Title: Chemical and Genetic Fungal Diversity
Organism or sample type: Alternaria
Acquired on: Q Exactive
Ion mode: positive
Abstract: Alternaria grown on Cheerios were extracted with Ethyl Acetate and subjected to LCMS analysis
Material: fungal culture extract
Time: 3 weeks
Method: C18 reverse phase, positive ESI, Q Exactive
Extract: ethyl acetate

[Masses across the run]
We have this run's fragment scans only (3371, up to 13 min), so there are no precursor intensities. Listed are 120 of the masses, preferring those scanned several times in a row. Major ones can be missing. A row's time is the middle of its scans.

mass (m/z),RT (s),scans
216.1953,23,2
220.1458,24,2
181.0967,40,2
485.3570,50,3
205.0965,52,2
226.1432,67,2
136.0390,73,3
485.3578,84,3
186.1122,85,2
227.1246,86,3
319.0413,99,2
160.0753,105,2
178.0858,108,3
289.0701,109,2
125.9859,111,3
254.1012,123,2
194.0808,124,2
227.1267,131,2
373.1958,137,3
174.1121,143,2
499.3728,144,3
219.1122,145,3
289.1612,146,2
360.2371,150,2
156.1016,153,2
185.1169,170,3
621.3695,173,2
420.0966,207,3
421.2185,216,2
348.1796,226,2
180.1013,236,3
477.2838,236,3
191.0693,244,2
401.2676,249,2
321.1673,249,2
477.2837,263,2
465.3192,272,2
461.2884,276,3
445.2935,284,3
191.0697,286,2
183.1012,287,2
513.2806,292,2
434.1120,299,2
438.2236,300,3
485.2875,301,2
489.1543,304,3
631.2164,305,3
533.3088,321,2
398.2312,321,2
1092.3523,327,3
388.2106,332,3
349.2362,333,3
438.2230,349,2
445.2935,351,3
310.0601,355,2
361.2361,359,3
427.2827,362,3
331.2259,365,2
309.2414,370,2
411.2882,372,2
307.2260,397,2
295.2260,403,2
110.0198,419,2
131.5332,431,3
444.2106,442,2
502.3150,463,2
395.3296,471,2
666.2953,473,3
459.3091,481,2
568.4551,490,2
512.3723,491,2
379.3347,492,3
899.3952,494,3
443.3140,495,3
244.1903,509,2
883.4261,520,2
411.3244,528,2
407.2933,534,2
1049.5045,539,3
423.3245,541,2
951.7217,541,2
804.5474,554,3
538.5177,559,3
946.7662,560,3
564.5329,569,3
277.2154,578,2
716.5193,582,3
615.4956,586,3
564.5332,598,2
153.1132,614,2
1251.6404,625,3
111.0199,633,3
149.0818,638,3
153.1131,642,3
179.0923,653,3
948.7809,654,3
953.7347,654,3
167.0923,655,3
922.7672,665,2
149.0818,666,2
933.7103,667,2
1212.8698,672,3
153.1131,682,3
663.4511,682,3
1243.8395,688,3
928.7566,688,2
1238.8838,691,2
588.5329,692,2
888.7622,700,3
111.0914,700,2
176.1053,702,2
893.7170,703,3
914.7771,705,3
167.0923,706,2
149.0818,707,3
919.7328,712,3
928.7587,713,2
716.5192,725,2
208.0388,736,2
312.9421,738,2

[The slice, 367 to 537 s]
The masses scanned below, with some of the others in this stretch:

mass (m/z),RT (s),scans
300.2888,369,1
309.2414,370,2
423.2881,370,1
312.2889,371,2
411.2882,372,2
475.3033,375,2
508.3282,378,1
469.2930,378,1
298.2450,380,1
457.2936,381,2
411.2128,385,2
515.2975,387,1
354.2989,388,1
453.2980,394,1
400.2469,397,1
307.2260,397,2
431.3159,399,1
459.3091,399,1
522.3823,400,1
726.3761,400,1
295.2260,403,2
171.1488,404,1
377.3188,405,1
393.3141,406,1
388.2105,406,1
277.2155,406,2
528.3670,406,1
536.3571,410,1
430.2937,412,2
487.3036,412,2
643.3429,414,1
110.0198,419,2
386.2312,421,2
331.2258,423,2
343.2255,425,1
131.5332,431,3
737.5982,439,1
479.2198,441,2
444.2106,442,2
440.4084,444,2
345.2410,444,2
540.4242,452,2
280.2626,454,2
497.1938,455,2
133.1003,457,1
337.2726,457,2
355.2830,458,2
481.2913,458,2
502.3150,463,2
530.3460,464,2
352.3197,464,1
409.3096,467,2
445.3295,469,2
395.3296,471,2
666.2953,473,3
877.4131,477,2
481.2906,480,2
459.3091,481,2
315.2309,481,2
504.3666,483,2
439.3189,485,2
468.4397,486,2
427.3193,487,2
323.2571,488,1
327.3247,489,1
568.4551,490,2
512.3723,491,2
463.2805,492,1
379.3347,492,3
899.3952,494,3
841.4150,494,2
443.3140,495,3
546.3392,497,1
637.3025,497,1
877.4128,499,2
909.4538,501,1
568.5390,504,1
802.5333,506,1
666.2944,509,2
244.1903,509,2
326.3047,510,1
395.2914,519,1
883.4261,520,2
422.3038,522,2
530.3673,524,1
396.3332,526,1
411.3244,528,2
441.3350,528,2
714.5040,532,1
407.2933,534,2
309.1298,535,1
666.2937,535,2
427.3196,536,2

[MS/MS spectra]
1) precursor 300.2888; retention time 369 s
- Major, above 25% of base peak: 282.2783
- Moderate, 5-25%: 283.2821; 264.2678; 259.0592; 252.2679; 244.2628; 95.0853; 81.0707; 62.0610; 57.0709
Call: Likely formula C18H37NO2 ([M+H]+, ion C18H38NO2+). Confidence 0.94.
Peak assignments: 282.2783 C18H36NO+ (loss of H2O); 264.2678 C18H34N+ (loss of 2 H2O); 252.2679 C17H34N+ (loss of CH4O2); 244.2628 C15H34NO+ (loss of C3H4O); 95.0853 C7H11+

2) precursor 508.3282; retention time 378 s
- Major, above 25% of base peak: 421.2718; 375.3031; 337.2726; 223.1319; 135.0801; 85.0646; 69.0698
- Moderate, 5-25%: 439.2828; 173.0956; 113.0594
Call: Small ions: 135.0801 C9H11O+, 113.0594 C6H9O2+, 85.0646 C5H9O+, 69.0698 C5H9+.

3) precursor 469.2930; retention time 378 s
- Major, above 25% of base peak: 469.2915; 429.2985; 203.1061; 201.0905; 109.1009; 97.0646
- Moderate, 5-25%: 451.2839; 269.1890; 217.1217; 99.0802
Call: The ion is best explained as C29H41O5+.
Peak assignments: 469.2915 C29H41O5+ precursor; 451.2839 C29H39O4+ (loss of H2O); 269.1890 C19H25O+; 217.1217 C14H17O2+; 203.1061 C13H15O2+; 201.0905 C13H13O2+; 109.1009 C8H13+; 99.0802 C6H11O+; 97.0646 C6H9O+

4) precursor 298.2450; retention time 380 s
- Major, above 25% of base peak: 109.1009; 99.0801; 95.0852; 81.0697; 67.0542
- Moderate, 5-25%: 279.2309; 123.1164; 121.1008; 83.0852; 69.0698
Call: Composition C18H33O3+; not identified further. What was isolated is the M+1 isotope of that ion. Confidence 0.96.

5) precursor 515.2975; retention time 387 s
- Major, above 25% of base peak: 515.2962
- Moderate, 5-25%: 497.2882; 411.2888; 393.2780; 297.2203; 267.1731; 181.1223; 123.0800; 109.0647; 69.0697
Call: Tentative composition C28H44NaO7+. This ion alone may not settle the call. Confidence 0.58.
Peak assignments: 515.2962 C28H44NaO7+ precursor; 411.2888 C27H39O3+; 393.2780 C27H37O2+; 297.2203 C21H29O+; 267.1731 C19H23O+; 181.1223 C11H17O2+; 123.0800 C8H11O+; 109.0647 C7H9O+; 69.0697 C5H9+

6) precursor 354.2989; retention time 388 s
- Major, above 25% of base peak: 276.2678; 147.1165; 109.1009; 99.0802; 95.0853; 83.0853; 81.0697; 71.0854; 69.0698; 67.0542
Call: Likely formula C21H39NO3 ([M+H]+, ion C21H40NO3+). Confidence 0.86.
Peak assignments: 276.2678 C19H34N+ (loss of C2H6O3); 147.1165 C11H15+; 109.1009 C8H13+; 99.0802 C6H11O+; 95.0853 C7H11+; 83.0853 C6H11+; 81.0697 C6H9+; 71.0854 C5H11+; 69.0698 C5H9+; 67.0542 C5H7+

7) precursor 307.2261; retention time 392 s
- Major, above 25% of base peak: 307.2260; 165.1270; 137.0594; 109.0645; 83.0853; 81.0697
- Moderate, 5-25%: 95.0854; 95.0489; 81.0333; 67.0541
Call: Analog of FA 18:4; mass difference +30.0106, +CH2O. 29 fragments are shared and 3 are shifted. Formula C19H30O3, [M+H]+. The scaffold is a hypothesis.
Peak assignments: 307.2260 C19H31O3+ precursor; 165.1270 C11H17O+; 109.0645 C7H9O+; 95.0854 C7H11+; 95.0489 C6H7O+; 83.0853 C6H11+; 81.0697 C6H9+; 81.0333 C5H5O+; 67.0541 C5H7+

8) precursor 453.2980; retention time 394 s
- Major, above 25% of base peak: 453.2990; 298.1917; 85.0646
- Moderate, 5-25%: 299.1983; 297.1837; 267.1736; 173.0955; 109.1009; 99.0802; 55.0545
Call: Tentative composition C29H41O4+. Confidence 0.59.
Peak assignments: 453.2990 C29H41O4+ precursor; 298.1917 C20H26O2+•; 297.1837 C20H25O2+; 267.1736 C19H23O+; 173.0955 C12H13O+; 109.1009 C8H13+; 99.0802 C6H11O+; 85.0646 C5H9O+; 55.0545 C4H7+

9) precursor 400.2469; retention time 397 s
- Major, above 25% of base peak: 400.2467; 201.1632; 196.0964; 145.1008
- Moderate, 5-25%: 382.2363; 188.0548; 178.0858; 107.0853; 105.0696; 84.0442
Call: Putatively Altersetin (C24H33NO4, [M+H]+): C(C)=CC=CC1C=CC2CC(C)CCC2C1(C)C(O)=C1C(=O)C(C(C)O)N=C1O Could also be CC=CC=CC1C=CC2CC(C)CCC2C1(C)C(=O)c1c(O)[nH]c(C(C)O)c1O. Belongs to Organoheterocyclic compounds / Pyrrolines.
Peak assignments: 400.2467 C24H34NO4+ precursor; 382.2363 C24H32NO3+ (loss of H2O); 201.1632 C15H21+; 196.0964 C10H14NO3+; 178.0858 C10H12NO2+; 145.1008 C11H13+; 107.0853 C8H11+; 105.0696 C8H9+; 84.0442 C4H6NO+

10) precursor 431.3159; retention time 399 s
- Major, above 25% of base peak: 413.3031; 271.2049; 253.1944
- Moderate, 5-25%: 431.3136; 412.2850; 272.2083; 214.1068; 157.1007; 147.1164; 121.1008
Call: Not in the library, but it fragments like diosgenin (CC1CCC2(OC1)OC1CC3C4CC=C5CC(O)CCC5(C)C4CCC3(C)C1C2C) offset by +15.9949 = +O. (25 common, 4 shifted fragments) That gives C27H42O4 ([M+H]+). The scaffold is a hypothesis.
Peak assignments: 431.3136 C27H43O4+ precursor; 271.2049 C19H27O+; 253.1944 C19H25+; 157.1007 C12H13+; 147.1164 C11H15+; 121.1008 C9H13+

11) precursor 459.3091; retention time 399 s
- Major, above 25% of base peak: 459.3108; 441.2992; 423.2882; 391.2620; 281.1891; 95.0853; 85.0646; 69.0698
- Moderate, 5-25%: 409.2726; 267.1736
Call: Composition C28H43O5+; not identified further. Confidence 0.97.
Peak assignments: 459.3108 C28H43O5+ precursor; 441.2992 C28H41O4+ (loss of H2O); 423.2882 C28H39O3+ (loss of 2 H2O); 409.2726 C27H37O3+; 391.2620 C27H35O2+; 281.1891 C20H25O+; 267.1736 C19H23O+; 95.0853 C7H11+; 85.0646 C5H9O+; 69.0698 C5H9+

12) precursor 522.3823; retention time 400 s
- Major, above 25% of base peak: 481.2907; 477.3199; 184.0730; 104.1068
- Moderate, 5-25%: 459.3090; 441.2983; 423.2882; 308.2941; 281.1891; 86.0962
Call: Small ions: 104.1068 C5H14NO+, 86.0962 C5H12N+.

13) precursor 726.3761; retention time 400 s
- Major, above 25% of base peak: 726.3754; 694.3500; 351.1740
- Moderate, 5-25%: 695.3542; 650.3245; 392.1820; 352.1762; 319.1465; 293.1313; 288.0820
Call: Neutral losses: CH4O to 694.3500. Tentative formulas, best first: C33H57N3NaO13+, score 0.51. If right, neutral C33H57N3O13, [M+Na]+. Assuming C33H57N3NaO13+: fragments: 694.3500 C32H53N3NaO12+, 288.0820 C10H14N3O7+.

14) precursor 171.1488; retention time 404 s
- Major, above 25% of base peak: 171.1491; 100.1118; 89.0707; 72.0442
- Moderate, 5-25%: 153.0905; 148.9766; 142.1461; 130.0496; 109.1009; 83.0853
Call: Likely formula C9H18N2O ([M+H]+, ion C9H19N2O+). Confidence 0.92.
Peak assignments: 171.1491 C9H19N2O+ precursor; 109.1009 C8H13+ (loss of CH6N2O); 100.1118 C6H14N+ (loss of C3H5NO); 89.0707 C3H9N2O+ (loss of C6H10); 83.0853 C6H11+ (loss of C3H8N2O); 72.0442 C3H6NO+ (loss of C6H13N)
Structure candidates for C9H18N2O [M+H]+, most likely first: 3-Cyclohexyl-1,1-dimethylurea, CN(C)C(=O)NC1CCCCC1 0.14; none of these 0.86

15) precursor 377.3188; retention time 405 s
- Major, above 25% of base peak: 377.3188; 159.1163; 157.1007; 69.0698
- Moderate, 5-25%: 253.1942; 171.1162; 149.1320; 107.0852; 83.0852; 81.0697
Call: Composition C28H41+; not identified further. Confidence 0.99.
Peak assignments: 377.3188 C28H41+ precursor; 253.1942 C19H25+; 171.1162 C13H15+; 159.1163 C12H15+; 157.1007 C12H13+; 149.1320 C11H17+; 107.0852 C8H11+; 83.0852 C6H11+; 81.0697 C6H9+; 69.0698 C5H9+
Structure candidates for C28H44O2 [M+H-2H2O]+, most likely first: CC1=C(C=CC2=CCCC3(C)C2CCC3C(C)C=CC(C)C(C)C)CC(O)CC1O 0.06; CC(C)C(C)C=CC(C)C1CCC2C3=C(CCC21C)C1(C)CCC(O)CC1(O)C=C3 (in silico) 0.05; none of these 0.89

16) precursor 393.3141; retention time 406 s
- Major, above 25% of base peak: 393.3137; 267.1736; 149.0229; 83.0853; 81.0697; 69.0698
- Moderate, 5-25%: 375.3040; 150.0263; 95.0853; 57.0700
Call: Composition C28H41O+; not identified further. Confidence 0.98. Likely class: Steroids and steroid derivatives.
Peak assignments: 393.3137 C28H41O+ precursor; 375.3040 C28H39+ (loss of H2O); 267.1736 C19H23O+; 95.0853 C7H11+; 83.0853 C6H11+; 81.0697 C6H9+; 69.0698 C5H9+; 57.0700 C4H9+
Structure candidates for C28H44O3 [M+H-2H2O]+, most likely first: 3beta,5alpha-dihydroxyergosta-7,22-dien-6-one, CC(C)C(C)C=CC(C)C1CCC2C3=CC(=O)C4(O)CC(O)CCC4(C)C3CCC21C 0.05; CC(C)C(C)C=CC(C)C1CCC2C3=CC(O)C45CC(O)CCC4(C)C3(CCC21C)O5 0.05; CC(C)C(C)C=CC(C)C1CCC2C3(O)C=CC4(O)CC(O)CCC4(C)C3=CCC12C 0.04; none of these 0.86

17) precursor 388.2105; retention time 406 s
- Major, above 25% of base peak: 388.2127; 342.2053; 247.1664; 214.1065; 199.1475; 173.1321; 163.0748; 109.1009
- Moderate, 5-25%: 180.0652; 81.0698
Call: Composition C22H30NO5+; not identified further. Confidence 0.98.
Peak assignments: 388.2127 C22H30NO5+ precursor; 342.2053 C21H28NO3+ (loss of CH2O2); 214.1065 C10H16NO4+; 199.1475 C15H19+; 180.0652 C9H10NO3+; 173.1321 C13H17+; 163.0748 C10H11O2+; 109.1009 C8H13+; 81.0698 C6H9+

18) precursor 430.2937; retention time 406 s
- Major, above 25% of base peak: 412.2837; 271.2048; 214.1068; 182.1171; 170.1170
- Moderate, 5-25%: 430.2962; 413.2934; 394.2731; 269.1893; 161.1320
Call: [M+H]+ of C26H39NO4; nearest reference CCC(C)c1c(O)c(C(=O)C2C3C(C)CC(C)CC3C=CC2C2(C)OC2C)c(O)n1C, or a close isomer.
Peak assignments: 430.2962 C26H40NO4+ precursor; 412.2837 C26H38NO3+ (loss of H2O); 394.2731 C26H36NO2+ (loss of 2 H2O); 214.1068 C10H16NO4+; 182.1171 C10H16NO2+; 170.1170 C9H16NO2+; 161.1320 C12H17+

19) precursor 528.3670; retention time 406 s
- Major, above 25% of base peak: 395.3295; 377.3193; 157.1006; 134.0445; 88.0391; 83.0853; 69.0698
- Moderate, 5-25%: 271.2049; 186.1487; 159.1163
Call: Tentative composition C32H50NO5+. This ion alone may not settle the call. Confidence 0.83.
Peak assignments: 395.3295 C28H43O+; 377.3193 C28H41+; 271.2049 C19H27O+; 186.1487 C10H20NO2+; 159.1163 C12H15+; 157.1006 C12H13+; 134.0445 C4H8NO4+; 88.0391 C3H6NO2+; 83.0853 C6H11+; 69.0698 C5H9+

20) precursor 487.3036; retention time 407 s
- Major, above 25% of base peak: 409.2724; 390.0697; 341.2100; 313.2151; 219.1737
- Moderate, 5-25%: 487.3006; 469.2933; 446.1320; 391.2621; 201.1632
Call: Composition C29H43O6+; not identified further. Confidence 1.00.
Peak assignments: 487.3006 C29H43O6+ precursor; 469.2933 C29H41O5+ (loss of H2O); 409.2724 C27H37O3+ (loss of C2H6O3); 391.2621 C27H35O2+; 341.2100 C22H29O3+; 313.2151 C21H29O2+; 219.1737 C15H23O+; 201.1632 C15H21+

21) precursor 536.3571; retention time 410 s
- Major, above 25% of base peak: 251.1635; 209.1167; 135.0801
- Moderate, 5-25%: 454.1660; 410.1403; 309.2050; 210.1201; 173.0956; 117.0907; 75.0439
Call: Likely formula C30H46O7 ([M+NH4]+, ion C30H50NO7+). Confidence 0.97. Likely class: Benzene and substituted derivatives.
Peak assignments: 309.2050 C18H29O4+; 251.1635 C15H23O3+; 209.1167 C12H17O3+; 173.0956 C12H13O+; 135.0801 C9H11O+; 117.0907 C6H13O2+; 75.0439 C3H7O2+

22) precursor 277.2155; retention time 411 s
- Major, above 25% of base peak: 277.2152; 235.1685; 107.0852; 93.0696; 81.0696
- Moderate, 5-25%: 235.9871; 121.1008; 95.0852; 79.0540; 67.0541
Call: Composition C18H29O2+; not identified further. Confidence 1.00.
Peak assignments: 277.2152 C18H29O2+ precursor; 235.1685 C15H23O2+ (loss of C3H6); 121.1008 C9H13+; 107.0852 C8H11+; 95.0852 C7H11+; 93.0696 C7H9+; 81.0696 C6H9+; 79.0540 C6H7+; 67.0541 C5H7+

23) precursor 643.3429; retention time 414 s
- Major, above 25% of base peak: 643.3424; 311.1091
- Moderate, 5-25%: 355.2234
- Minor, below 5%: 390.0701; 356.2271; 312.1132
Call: Likely formula C34H52O10 ([M+Na]+, ion C34H52NaO10+). Confidence 0.98. Likely class: Prenol lipids.
Peak assignments: 643.3424 C34H52NaO10+ precursor; 355.2234 C21H32NaO3+; 311.1091 C13H20NaO7+

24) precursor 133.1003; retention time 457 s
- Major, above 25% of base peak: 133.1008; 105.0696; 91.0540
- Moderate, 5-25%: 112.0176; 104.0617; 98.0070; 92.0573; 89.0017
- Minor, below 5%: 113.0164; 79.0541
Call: Composition C10H13+; not identified further. A better scan would help confirm this. Confidence 0.96.
Peak assignments: 133.1008 C10H13+ precursor; 105.0696 C8H9+ (loss of C2H4); 91.0540 C7H7+ (loss of C3H6); 79.0541 C6H7+ (loss of C4H6)

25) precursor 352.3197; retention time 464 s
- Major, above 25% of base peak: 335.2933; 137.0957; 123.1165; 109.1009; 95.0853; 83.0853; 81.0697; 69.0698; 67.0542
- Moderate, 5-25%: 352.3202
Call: Likely formula C22H38O2 ([M+NH4]+, ion C22H42NO2+). Confidence 0.90. Likely class: Fatty Acyls.
Peak assignments: 352.3202 C22H42NO2+ precursor; 335.2933 C22H39O2+ (loss of NH3); 137.0957 C9H13O+; 123.1165 C9H15+; 109.1009 C8H13+; 95.0853 C7H11+; 83.0853 C6H11+; 81.0697 C6H9+; 69.0698 C5H9+; 67.0542 C5H7+

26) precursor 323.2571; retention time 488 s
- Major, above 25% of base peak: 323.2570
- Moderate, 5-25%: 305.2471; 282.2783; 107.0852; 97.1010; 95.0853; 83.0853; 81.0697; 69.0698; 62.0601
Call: Composition C20H35O3+; not identified further. Confidence 1.00.
Peak assignments: 323.2570 C20H35O3+ precursor; 305.2471 C20H33O2+ (loss of H2O); 107.0852 C8H11+; 97.1010 C7H13+; 95.0853 C7H11+; 83.0853 C6H11+; 81.0697 C6H9+; 69.0698 C5H9+

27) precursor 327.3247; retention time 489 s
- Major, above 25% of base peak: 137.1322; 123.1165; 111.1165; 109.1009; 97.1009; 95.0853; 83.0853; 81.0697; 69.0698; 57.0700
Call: Likely formula C21H42O2 ([M+H]+, ion C21H43O2+). Confidence 0.90.
Peak assignments: 137.1322 C10H17+; 123.1165 C9H15+; 111.1165 C8H15+; 109.1009 C8H13+; 97.1009 C7H13+; 95.0853 C7H11+; 83.0853 C6H11+; 81.0697 C6H9+; 69.0698 C5H9+; 57.0700 C4H9+

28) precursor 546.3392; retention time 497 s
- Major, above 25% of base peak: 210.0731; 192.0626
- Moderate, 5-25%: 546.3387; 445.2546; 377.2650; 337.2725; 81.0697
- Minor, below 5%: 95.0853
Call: Likely formula C29H49NO7 ([M+Na]+, ion C29H49NNaO7+). Confidence 0.95.
Peak assignments: 546.3387 C29H49NNaO7+ precursor; 445.2546 C24H38NaO6+; 377.2650 C21H38NaO4+; 337.2725 C21H37O3+; 210.0731 C8H13NNaO4+; 192.0626 C8H11NNaO3+; 95.0853 C7H11+; 81.0697 C6H9+

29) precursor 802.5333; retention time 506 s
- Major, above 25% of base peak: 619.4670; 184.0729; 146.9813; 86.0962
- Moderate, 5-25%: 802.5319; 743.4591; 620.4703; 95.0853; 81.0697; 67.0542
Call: Composition C44H78NNaO8P+; not identified further. Confidence 0.97. Likely class: Glycerophospholipids.
Peak assignments: 802.5319 C44H78NNaO8P+ precursor; 743.4591 C41H69NaO8P+ (loss of C3H9N); 146.9813 C2H5NaO4P+; 95.0853 C7H11+; 86.0962 C5H12N+; 81.0697 C6H9+; 67.0542 C5H7+

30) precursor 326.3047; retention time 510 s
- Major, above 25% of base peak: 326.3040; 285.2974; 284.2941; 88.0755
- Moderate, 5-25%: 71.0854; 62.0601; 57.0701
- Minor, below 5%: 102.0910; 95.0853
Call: Composition C20H40NO2+; not identified further. Confidence 0.99.
Peak assignments: 326.3040 C20H40NO2+ precursor; 284.2941 C18H38NO+ (loss of C2H2O); 102.0910 C5H12NO+; 95.0853 C7H11+; 88.0755 C4H10NO+; 71.0854 C5H11+; 62.0601 C2H8NO+; 57.0701 C4H9+

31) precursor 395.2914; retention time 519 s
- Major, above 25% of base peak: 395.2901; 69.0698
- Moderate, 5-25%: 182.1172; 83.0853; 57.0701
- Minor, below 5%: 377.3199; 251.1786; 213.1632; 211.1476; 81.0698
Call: Composition C25H40NaO2+; not identified further. This ion alone may not settle the call. Confidence 0.96.
Peak assignments: 395.2901 C25H40NaO2+ precursor; 213.1632 C16H21+; 211.1476 C16H19+; 83.0853 C6H11+; 81.0698 C6H9+; 69.0698 C5H9+; 57.0701 C4H9+

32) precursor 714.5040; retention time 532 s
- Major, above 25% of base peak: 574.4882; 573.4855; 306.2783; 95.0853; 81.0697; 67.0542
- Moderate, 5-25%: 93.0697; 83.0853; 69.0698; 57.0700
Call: Fragments are those of a phosphatidylethanolamine. Mass fits PE 34:3, C39H72NO8P, as [M+H]+.
Peak assignments: 573.4855 C37H65O4+; 306.2783 C20H36NO+; 95.0853 C7H11+; 93.0697 C7H9+; 83.0853 C6H11+; 81.0697 C6H9+; 69.0698 C5H9+; 67.0542 C5H7+; 57.0700 C4H9+

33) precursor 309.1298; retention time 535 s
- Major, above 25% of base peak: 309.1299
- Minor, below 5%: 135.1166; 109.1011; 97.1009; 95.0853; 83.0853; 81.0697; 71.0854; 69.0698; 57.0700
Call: Likely formula C14H22O6 ([M+Na]+, ion C14H22NaO6+). Confidence 0.73.
Peak assignments: 309.1299 C14H22NaO6+ precursor; 135.1166 C10H15+; 109.1011 C8H13+; 97.1009 C7H13+; 95.0853 C7H11+; 83.0853 C6H11+; 81.0697 C6H9+; 71.0854 C5H11+; 69.0698 C5H9+; 57.0700 C4H9+

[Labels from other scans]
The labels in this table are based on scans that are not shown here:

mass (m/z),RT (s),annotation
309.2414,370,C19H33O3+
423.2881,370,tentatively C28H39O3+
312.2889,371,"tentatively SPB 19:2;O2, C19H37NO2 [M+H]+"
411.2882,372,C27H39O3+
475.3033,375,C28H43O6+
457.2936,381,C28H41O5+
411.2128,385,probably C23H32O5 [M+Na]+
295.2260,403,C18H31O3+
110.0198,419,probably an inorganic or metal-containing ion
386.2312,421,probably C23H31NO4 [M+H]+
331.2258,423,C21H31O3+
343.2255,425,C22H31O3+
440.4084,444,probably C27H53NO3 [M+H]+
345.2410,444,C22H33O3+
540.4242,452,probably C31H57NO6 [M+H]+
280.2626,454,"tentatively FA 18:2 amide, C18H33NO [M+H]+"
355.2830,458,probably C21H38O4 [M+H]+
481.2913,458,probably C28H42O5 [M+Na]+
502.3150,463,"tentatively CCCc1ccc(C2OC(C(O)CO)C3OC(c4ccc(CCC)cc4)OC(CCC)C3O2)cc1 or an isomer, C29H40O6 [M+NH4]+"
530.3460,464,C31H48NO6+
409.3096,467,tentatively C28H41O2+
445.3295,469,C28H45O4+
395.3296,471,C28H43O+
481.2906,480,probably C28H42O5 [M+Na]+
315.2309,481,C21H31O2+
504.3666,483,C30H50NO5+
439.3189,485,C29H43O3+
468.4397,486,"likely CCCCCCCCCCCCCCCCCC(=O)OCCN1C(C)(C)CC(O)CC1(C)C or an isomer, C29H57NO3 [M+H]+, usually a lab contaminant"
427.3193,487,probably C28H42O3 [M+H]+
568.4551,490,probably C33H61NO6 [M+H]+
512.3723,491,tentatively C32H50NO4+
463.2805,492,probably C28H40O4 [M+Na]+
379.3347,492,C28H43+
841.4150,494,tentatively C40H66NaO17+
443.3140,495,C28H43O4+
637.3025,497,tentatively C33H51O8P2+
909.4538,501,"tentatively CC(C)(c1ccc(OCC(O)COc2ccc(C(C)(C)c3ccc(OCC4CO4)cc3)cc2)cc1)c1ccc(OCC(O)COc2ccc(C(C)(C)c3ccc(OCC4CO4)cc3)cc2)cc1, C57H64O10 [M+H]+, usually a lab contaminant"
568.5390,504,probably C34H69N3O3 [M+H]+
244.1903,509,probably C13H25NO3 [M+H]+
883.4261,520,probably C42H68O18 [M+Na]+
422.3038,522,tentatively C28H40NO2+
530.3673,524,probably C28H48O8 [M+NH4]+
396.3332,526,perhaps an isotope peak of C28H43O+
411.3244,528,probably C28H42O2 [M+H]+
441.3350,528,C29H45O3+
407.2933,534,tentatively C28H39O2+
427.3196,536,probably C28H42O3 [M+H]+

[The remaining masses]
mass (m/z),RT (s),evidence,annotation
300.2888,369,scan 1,probably C18H37NO2 [M+H]+
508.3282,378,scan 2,not assigned
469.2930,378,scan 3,C29H41O5+
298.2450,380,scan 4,perhaps an isotope peak of C18H33O3+
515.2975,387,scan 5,tentatively C28H44NaO7+
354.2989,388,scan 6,probably C21H39NO3 [M+H]+
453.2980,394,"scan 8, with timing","tentatively C29H41O4+, though it may just be [M+Na]+ of the molecule that gives 431.3159 (C27H42O4)"
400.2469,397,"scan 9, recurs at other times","putatively Altersetin or an isomer, C24H33NO4 [M+H]+ (perhaps background, or a peak's tail)"
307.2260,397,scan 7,probably C19H30O3 [M+H]+
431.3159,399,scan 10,probably C27H42O4 [M+H]+
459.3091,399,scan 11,C28H43O5+
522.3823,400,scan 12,not assigned
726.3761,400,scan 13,not assigned
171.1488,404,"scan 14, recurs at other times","probably C9H18N2O [M+H]+ (perhaps background, or a peak's tail)"
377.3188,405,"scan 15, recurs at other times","C28H41+ (perhaps background, or a peak's tail)"
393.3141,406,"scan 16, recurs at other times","C28H41O+ (perhaps background, or a peak's tail)"
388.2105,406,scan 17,C22H30NO5+
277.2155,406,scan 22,C18H29O2+
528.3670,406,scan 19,tentatively C32H50NO5+
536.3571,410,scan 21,probably C30H46O7 [M+NH4]+
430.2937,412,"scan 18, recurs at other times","tentatively CCC(C)c1c(O)c(C(=O)C2C3C(C)CC(C)CC3C=CC2C2(C)OC2C)c(O)n1C or an isomer, C26H39NO4 [M+H]+ (perhaps background, or a peak's tail)"
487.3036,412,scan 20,C29H43O6+
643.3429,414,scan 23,probably C34H52O10 [M+Na]+
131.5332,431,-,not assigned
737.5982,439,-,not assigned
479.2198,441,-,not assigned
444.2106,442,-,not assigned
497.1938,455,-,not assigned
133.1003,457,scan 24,probably C10H13+
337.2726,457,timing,probably [M+H-H2O]+ of the molecule that gives 355.2830 (C21H38O4)
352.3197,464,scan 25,probably C22H38O2 [M+NH4]+
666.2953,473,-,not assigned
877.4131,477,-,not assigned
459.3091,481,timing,probably [M+H]+ of the molecule that gives 481.2906 (C28H42O5)
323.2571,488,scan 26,C20H35O3+
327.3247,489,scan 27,probably C21H42O2 [M+H]+
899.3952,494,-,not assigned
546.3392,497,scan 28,probably C29H49NO7 [M+Na]+
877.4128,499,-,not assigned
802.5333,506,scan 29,C44H78NNaO8P+
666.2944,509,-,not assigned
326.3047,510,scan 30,C20H40NO2+
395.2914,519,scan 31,probably C25H40NaO2+
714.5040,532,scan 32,"PE 34:3, C39H72NO8P [M+H]+"
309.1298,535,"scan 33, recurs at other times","probably C14H22O6 [M+Na]+ (perhaps background, or a peak's tail)"
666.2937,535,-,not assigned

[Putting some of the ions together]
- At 458 s, 2 masses probably come from one molecule, C21H38O4: 355.2830 [M+H]+ and 337.2726 [M+H-H2O]+.
- At 480 s, 2 masses probably come from one molecule, C28H42O5: 481.2906 [M+Na]+ and 459.3091 [M+H]+.